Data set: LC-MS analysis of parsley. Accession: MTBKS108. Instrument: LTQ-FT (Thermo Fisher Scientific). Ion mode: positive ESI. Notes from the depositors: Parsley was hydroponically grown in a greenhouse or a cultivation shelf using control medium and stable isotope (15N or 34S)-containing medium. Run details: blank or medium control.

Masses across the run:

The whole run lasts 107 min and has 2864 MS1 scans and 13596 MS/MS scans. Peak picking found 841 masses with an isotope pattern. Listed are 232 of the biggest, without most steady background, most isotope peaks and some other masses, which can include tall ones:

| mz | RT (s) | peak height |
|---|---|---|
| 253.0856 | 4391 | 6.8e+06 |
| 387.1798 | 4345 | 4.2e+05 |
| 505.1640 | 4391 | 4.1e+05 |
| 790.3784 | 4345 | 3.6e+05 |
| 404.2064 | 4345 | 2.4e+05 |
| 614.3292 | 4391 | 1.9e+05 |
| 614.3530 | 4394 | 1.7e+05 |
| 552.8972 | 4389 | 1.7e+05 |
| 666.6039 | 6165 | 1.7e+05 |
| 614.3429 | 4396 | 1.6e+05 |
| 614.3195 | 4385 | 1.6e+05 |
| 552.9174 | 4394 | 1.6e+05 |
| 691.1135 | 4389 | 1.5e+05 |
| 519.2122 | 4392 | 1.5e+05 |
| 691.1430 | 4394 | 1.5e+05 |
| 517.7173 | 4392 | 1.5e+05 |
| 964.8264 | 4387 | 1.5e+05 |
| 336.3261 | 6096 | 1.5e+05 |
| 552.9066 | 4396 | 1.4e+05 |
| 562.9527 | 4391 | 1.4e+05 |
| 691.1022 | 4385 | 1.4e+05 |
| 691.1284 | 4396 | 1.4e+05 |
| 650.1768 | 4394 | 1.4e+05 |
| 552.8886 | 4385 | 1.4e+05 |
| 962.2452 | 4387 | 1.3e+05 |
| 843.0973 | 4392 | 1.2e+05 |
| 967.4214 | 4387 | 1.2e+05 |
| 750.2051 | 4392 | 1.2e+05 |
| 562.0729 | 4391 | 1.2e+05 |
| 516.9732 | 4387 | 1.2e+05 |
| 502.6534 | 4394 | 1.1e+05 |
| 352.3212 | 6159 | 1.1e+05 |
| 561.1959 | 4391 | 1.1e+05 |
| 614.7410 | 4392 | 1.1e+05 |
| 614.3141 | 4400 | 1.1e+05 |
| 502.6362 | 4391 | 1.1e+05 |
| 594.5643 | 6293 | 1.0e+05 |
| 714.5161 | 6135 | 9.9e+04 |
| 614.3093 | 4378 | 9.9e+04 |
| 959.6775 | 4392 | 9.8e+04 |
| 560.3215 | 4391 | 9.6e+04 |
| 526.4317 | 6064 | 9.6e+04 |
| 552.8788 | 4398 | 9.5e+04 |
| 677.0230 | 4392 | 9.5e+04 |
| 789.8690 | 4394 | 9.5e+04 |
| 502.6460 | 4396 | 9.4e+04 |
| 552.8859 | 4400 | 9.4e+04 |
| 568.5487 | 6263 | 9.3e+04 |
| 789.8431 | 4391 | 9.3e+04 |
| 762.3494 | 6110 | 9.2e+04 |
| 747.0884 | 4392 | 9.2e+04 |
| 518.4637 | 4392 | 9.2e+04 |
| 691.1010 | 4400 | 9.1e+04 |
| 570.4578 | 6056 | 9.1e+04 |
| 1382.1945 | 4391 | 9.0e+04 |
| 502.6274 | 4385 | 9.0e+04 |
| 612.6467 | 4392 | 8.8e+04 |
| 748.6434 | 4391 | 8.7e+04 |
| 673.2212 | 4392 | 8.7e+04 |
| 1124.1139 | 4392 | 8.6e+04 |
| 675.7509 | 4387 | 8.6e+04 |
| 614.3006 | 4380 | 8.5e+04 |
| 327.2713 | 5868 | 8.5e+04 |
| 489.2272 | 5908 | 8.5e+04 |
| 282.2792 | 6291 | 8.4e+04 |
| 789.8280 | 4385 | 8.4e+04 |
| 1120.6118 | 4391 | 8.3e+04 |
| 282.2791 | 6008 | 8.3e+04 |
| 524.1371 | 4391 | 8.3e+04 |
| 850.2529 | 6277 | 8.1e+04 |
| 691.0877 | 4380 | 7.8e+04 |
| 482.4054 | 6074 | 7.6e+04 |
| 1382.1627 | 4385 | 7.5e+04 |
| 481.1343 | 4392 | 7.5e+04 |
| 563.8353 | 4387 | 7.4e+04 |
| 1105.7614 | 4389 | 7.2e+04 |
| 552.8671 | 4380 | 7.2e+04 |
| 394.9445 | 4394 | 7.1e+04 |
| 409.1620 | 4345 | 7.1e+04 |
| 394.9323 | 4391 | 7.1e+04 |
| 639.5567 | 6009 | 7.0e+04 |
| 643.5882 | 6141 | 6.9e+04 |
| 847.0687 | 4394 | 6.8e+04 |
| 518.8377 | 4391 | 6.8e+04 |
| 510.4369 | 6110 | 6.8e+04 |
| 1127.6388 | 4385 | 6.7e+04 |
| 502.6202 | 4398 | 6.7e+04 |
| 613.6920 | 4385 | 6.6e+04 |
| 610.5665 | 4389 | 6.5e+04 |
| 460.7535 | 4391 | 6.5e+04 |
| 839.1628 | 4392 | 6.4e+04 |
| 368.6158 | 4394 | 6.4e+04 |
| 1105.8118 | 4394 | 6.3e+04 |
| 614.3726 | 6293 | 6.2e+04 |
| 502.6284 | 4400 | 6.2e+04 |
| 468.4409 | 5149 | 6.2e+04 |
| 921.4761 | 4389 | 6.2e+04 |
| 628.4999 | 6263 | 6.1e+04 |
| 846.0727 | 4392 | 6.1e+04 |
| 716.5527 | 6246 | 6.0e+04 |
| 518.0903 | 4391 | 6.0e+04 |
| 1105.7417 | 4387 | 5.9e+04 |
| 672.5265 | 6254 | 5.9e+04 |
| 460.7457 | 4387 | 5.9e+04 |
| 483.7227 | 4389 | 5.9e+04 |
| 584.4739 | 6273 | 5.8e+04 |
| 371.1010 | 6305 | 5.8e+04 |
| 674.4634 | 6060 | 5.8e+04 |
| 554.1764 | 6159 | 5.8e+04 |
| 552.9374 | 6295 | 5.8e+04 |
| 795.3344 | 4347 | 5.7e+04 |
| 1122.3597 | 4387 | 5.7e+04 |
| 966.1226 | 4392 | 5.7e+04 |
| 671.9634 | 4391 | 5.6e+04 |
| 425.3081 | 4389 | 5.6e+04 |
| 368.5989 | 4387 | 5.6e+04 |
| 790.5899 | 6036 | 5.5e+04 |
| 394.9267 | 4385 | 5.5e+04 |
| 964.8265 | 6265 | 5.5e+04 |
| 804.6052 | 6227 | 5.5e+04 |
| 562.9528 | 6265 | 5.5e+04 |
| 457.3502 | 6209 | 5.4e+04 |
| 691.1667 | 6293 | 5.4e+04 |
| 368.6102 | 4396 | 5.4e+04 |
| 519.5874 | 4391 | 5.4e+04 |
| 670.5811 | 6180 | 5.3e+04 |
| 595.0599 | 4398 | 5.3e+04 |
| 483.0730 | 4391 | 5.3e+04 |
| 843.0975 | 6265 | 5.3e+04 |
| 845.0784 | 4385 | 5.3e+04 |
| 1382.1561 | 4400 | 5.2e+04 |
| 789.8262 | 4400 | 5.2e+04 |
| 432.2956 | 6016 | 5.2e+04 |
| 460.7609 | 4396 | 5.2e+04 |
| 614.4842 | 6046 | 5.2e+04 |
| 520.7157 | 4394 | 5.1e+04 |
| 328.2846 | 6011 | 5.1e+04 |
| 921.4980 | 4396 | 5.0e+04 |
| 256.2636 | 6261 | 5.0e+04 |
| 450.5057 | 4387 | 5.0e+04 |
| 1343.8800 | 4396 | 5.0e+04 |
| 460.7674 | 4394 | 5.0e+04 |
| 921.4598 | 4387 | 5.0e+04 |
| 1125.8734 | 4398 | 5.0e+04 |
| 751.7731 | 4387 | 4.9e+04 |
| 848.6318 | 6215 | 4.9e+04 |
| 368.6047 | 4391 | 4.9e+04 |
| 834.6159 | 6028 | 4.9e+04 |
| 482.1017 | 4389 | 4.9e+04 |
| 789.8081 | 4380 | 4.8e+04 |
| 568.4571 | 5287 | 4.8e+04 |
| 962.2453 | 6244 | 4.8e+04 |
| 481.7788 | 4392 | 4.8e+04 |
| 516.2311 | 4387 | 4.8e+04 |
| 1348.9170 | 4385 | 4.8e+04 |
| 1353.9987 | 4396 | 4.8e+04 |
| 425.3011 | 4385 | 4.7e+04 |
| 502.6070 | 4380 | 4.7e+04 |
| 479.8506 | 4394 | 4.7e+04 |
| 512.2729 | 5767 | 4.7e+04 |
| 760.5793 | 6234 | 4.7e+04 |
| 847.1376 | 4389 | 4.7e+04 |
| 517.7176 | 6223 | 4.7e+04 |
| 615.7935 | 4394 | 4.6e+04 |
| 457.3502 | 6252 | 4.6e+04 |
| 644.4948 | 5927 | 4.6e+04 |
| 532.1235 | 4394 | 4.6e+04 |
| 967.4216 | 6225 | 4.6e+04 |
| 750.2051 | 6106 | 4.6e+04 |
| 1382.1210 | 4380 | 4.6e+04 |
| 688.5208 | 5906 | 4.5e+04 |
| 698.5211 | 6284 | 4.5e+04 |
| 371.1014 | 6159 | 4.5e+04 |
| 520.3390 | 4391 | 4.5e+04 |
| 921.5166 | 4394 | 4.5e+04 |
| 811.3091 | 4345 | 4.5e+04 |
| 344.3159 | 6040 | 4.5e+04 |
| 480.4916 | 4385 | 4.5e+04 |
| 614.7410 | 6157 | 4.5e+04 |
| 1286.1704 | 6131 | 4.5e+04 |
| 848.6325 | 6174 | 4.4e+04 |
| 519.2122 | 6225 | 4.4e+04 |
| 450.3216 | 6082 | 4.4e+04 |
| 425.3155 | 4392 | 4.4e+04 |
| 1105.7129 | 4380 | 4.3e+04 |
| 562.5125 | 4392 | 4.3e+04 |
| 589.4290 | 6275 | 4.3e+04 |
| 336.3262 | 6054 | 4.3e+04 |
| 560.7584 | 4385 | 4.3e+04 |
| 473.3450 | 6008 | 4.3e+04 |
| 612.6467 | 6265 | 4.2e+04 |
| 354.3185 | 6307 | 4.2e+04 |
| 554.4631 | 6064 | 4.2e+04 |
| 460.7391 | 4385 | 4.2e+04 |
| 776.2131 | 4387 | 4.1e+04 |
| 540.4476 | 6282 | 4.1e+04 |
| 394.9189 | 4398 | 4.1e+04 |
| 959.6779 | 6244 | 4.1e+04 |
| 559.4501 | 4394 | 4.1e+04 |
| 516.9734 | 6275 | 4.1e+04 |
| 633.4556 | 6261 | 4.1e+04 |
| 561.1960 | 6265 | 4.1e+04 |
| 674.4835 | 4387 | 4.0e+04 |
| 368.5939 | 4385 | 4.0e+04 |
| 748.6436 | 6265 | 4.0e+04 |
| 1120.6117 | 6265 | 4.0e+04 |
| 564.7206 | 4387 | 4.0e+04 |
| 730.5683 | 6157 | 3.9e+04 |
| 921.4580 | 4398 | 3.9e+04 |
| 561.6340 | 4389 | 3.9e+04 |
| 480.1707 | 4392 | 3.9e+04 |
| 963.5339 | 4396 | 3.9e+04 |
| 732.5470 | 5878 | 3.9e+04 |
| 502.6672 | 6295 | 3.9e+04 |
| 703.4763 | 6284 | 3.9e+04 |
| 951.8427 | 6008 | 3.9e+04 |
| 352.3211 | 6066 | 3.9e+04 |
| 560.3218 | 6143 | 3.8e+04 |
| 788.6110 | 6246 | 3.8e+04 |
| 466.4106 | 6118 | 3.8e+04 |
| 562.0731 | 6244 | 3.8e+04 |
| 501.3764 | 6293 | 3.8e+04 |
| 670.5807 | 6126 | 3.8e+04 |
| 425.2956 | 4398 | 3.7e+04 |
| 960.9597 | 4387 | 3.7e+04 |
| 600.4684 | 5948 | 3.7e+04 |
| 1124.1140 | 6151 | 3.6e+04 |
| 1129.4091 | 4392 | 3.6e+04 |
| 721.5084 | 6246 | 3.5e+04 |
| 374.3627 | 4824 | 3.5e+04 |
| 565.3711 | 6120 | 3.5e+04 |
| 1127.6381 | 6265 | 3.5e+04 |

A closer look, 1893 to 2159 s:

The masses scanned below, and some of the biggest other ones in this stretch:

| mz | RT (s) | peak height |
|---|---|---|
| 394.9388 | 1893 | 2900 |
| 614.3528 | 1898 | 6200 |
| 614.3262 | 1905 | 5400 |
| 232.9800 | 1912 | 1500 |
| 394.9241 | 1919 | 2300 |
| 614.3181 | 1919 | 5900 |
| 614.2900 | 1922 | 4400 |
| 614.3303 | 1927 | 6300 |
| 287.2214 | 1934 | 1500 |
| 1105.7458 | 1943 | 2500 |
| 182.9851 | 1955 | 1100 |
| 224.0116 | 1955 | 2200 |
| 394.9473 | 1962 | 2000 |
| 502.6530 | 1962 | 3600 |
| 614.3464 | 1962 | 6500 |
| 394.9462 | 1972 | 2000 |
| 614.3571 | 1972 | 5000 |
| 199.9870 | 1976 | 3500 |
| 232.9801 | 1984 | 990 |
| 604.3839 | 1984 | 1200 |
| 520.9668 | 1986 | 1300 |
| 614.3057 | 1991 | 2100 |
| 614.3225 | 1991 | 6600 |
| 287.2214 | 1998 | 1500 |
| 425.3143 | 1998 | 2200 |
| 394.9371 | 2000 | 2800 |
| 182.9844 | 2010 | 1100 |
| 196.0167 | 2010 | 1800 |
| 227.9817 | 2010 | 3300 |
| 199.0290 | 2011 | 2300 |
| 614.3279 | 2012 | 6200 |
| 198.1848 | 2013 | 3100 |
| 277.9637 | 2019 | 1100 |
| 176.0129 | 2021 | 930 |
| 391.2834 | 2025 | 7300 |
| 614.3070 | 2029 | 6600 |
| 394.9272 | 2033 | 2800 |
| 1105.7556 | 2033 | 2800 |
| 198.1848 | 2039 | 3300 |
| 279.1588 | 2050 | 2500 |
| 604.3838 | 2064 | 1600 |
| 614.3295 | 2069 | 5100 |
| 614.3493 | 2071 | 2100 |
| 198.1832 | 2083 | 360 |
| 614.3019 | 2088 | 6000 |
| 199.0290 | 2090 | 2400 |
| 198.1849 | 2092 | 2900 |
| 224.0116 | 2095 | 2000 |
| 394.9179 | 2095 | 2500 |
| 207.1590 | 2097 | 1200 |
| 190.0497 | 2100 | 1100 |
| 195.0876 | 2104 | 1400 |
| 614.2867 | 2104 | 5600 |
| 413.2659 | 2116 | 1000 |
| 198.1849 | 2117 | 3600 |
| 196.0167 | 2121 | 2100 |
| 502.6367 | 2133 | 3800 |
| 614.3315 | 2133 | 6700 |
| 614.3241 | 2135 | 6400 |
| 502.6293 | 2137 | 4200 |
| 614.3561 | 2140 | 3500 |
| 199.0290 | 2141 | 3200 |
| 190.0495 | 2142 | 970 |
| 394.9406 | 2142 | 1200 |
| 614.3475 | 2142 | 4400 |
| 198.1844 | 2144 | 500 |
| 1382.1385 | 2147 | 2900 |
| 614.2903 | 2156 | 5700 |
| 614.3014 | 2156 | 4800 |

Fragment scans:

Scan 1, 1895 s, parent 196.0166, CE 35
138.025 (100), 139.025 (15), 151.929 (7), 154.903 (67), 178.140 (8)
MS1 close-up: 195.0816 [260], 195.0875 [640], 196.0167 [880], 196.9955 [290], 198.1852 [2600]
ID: Likely inorganic or metal-containing ion. A better scan would help confirm this. Confidence 0.78.

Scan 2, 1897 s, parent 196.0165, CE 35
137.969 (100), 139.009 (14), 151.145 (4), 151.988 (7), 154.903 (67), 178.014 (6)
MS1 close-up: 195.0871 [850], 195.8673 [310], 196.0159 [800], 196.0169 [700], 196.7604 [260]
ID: Likely inorganic or metal-containing ion. Confidence 0.80. The spectrum may be mixed.

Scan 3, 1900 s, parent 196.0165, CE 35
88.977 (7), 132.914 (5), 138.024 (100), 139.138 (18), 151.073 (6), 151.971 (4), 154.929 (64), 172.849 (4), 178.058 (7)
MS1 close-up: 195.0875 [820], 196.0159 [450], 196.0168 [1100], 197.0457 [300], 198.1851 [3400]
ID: Likely inorganic or metal-containing ion. A better scan would help confirm this. Confidence 0.78.

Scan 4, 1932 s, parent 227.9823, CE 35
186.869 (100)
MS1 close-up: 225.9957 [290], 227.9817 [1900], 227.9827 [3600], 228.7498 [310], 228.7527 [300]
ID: Likely inorganic or metal-containing ion. Confidence 0.65.

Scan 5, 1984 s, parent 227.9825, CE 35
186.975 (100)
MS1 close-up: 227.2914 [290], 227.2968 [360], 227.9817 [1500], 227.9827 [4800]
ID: Likely inorganic or metal-containing ion. Confidence 0.65.

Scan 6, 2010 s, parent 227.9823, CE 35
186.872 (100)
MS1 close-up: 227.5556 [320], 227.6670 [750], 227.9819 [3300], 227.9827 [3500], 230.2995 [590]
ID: Likely inorganic or metal-containing ion. Confidence 0.65. The spectrum may be mixed.

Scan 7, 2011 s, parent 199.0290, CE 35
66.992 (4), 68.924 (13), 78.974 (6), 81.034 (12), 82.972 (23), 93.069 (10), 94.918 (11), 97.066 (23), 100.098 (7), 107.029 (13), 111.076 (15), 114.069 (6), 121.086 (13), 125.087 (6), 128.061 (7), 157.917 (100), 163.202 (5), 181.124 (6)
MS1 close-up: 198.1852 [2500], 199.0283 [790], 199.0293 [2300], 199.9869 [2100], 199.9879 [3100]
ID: Small ions: 81.034 C5H5O+. No formula scored well. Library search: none.

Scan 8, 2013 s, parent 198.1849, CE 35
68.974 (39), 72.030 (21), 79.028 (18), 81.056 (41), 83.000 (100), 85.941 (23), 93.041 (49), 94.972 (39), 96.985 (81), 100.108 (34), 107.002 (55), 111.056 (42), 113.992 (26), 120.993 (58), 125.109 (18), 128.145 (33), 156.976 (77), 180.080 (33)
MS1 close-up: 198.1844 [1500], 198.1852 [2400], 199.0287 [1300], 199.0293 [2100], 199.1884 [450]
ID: Ion formula probably C12H24NO+. Some main peaks are unassigned, so the spectrum may be mixed.

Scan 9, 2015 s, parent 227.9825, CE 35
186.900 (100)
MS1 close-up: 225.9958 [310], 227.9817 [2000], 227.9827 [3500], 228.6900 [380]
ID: Likely inorganic or metal-containing ion. A better scan would help confirm this. Confidence 0.78.

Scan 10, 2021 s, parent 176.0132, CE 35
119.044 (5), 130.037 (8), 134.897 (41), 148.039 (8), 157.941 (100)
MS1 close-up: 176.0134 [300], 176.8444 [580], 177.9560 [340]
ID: Likely inorganic or metal-containing ion. Confidence 0.65.

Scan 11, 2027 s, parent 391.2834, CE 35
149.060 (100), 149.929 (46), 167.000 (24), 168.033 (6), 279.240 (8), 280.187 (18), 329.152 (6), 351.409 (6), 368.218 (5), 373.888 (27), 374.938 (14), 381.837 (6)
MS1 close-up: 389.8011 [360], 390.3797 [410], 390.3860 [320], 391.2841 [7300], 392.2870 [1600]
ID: Ion formula probably C24H39O4+. Some main peaks are unassigned, so the spectrum may be mixed.

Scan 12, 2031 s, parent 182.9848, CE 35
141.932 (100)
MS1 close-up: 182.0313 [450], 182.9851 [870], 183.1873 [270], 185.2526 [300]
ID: Likely inorganic or metal-containing ion. Confidence 0.65.

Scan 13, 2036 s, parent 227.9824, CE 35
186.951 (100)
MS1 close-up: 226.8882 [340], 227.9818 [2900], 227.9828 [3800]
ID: Likely inorganic or metal-containing ion. A better scan would help confirm this. Confidence 0.78.

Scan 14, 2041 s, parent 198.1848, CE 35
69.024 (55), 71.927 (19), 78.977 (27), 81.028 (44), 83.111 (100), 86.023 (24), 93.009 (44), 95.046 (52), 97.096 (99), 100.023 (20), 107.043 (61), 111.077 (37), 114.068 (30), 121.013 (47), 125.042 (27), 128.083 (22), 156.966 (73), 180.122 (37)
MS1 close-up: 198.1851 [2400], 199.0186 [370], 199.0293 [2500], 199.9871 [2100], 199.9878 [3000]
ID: Ion formula probably C12H24NO+. Some main peaks are unassigned, so the spectrum may be mixed.

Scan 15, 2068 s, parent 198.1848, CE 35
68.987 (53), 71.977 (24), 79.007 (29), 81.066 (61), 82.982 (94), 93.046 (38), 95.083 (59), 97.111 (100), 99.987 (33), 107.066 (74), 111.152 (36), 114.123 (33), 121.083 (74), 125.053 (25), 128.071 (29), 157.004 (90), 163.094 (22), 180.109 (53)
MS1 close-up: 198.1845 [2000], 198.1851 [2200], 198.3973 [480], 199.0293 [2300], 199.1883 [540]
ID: No formula scored well. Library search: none. The spectrum may be mixed.

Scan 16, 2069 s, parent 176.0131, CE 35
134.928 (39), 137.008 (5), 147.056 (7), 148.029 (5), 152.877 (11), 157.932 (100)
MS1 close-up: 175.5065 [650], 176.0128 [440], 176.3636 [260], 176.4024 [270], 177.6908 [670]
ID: Likely inorganic or metal-containing ion. Confidence 0.65. The spectrum may be mixed.

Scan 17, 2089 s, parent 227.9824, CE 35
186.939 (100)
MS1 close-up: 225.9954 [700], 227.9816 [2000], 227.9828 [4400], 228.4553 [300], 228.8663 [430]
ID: Likely inorganic or metal-containing ion. Confidence 0.65.

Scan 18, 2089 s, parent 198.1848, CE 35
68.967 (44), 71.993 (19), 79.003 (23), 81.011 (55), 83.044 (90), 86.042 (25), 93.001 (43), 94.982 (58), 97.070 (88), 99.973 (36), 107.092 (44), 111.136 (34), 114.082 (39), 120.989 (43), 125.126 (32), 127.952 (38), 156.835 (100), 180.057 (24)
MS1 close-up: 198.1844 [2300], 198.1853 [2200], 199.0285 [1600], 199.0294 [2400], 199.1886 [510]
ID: Ion formula probably C12H24NO+. Some main peaks are unassigned, so the spectrum may be mixed. The spectrum may be mixed.

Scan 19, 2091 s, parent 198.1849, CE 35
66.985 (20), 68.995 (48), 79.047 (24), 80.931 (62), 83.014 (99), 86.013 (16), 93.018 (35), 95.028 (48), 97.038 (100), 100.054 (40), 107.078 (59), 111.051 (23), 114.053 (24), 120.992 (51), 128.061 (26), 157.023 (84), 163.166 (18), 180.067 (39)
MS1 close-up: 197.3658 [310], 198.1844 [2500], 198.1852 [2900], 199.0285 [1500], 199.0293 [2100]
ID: Ion formula probably C12H24NO+. Some main peaks are unassigned, so the spectrum may be mixed.

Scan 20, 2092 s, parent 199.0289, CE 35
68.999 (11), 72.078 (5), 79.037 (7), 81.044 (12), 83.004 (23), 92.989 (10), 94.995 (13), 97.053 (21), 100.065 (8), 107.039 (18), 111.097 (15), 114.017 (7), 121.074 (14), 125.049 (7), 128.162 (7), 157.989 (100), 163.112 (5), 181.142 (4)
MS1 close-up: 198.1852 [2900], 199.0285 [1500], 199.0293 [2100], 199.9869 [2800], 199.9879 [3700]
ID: Candidate ion formulas, none certain: C6H7N4O2S+ 0.16. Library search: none.

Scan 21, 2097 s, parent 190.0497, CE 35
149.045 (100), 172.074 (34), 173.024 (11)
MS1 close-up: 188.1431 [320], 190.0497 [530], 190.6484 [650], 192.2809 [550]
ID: No formula scored well. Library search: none. The spectrum may be mixed.

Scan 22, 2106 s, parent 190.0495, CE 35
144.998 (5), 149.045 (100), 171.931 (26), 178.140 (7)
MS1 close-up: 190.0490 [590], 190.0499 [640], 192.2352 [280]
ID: Ion formula probably C10H8NO3+. Some main peaks are unassigned, so the spectrum may be mixed.

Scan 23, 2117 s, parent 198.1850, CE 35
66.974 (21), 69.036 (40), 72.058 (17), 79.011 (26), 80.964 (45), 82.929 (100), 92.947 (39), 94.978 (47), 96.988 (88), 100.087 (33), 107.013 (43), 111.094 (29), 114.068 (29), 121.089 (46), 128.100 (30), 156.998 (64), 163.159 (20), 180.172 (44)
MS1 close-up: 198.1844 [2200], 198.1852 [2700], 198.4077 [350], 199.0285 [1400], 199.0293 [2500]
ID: Ion formula probably C12H24NO+. Some main peaks are unassigned, so the spectrum may be mixed. The spectrum may be mixed.

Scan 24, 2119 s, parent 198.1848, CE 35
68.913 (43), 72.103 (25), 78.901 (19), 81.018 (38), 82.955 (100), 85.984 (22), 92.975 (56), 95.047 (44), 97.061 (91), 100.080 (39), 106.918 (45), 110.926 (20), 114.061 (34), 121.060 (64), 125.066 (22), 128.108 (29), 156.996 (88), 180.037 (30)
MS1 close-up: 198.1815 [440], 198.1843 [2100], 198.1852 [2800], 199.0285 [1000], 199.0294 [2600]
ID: Ion formula probably C12H24NO+. Some main peaks are unassigned, so the spectrum may be mixed. The spectrum may be mixed.

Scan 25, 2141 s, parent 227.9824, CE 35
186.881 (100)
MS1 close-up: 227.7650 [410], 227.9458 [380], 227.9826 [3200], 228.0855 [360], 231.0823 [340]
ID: Likely inorganic or metal-containing ion. Confidence 0.65.

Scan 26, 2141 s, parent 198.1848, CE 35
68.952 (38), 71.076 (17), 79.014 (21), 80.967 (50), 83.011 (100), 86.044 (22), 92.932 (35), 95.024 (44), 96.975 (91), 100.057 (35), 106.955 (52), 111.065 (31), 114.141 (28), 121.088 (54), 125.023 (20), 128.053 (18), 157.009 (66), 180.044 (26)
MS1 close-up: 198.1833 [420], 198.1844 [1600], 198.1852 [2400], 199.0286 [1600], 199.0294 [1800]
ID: No formula scored well. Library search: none. The spectrum may be mixed.

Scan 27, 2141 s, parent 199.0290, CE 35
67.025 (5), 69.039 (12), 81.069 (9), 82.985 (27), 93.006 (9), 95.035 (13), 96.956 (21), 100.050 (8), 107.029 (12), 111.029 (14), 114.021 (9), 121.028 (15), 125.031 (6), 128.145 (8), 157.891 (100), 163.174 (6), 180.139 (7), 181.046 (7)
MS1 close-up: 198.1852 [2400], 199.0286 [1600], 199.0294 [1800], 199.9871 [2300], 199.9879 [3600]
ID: Small ions: 100.050 C3H6N3O+, 95.035 C3H3N4+. No formula scored well. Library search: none.

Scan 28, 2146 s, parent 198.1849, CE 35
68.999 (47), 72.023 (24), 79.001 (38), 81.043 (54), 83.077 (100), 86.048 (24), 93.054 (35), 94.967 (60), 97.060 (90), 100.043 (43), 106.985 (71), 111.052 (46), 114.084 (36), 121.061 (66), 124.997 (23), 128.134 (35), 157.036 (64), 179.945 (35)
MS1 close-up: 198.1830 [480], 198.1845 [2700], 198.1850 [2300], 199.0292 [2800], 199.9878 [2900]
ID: Ion formula probably C12H24NO+. Some main peaks are unassigned, so the spectrum may be mixed. The spectrum may be mixed.

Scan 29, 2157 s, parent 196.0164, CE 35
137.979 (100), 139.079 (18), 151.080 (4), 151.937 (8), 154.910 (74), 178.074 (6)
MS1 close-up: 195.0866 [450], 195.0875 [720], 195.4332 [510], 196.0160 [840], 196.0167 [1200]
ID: Likely inorganic or metal-containing ion. Confidence 0.65. The spectrum may be mixed.

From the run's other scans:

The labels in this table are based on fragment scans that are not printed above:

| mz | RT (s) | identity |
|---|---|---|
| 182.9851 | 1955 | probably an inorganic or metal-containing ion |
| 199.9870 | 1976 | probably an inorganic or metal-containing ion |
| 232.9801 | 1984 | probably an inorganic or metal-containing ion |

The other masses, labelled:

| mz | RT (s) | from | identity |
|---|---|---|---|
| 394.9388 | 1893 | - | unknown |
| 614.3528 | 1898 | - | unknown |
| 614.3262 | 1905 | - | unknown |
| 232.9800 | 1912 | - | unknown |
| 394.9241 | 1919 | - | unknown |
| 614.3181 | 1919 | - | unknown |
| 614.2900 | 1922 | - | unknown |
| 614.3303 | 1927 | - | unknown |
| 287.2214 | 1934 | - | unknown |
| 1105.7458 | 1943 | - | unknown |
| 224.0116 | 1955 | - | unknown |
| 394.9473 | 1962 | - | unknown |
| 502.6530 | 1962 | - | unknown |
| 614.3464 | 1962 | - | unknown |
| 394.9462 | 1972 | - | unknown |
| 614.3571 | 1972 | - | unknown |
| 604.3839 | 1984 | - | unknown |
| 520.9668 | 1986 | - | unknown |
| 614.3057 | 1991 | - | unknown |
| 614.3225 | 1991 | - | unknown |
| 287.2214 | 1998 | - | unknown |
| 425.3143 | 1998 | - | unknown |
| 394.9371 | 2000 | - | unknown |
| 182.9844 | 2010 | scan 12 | probably an inorganic or metal-containing ion |
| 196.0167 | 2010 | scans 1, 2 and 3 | probably an inorganic or metal-containing ion |
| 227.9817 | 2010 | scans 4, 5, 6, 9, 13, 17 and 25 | probably an inorganic or metal-containing ion |
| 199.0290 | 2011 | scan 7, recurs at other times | unknown (perhaps background, or a peak's tail) |
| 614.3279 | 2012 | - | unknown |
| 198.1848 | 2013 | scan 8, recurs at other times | tentatively C12H24NO+ (the spectrum may be mixed) (perhaps background, or a peak's tail) |
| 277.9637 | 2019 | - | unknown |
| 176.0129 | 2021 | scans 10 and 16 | probably an inorganic or metal-containing ion |
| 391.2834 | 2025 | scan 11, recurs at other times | tentatively C24H39O4+ (the spectrum may be mixed) (perhaps background, or a peak's tail) |
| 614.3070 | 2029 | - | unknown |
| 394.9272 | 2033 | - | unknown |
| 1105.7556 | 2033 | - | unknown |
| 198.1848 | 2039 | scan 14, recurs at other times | tentatively C12H24NO+ (the spectrum may be mixed) (perhaps background, or a peak's tail) |
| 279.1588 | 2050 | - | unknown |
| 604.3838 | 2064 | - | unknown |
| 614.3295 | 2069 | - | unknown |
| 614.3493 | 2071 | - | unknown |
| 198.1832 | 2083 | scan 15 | unknown |
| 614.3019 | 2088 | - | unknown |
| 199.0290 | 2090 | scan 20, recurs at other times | unknown (perhaps background, or a peak's tail) |
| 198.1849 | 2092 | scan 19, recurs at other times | tentatively C12H24NO+ (the spectrum may be mixed) (perhaps background, or a peak's tail) |
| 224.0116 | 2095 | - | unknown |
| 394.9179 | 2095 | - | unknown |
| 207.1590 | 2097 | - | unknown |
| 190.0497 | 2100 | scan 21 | unknown |
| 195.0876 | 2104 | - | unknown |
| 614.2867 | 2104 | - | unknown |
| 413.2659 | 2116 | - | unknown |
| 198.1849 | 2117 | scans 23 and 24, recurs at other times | tentatively C12H24NO+ (the spectrum may be mixed) (perhaps background, or a peak's tail) |
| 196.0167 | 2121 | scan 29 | probably an inorganic or metal-containing ion |
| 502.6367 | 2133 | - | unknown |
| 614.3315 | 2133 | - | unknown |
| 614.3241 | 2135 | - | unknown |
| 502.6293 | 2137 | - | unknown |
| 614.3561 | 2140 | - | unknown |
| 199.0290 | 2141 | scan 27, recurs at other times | unknown (perhaps background, or a peak's tail) |
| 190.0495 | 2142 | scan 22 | tentatively C10H8NO3+ (the spectrum may be mixed) |
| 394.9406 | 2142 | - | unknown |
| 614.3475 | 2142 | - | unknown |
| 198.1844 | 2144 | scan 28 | tentatively C12H24NO+ (the spectrum may be mixed) |
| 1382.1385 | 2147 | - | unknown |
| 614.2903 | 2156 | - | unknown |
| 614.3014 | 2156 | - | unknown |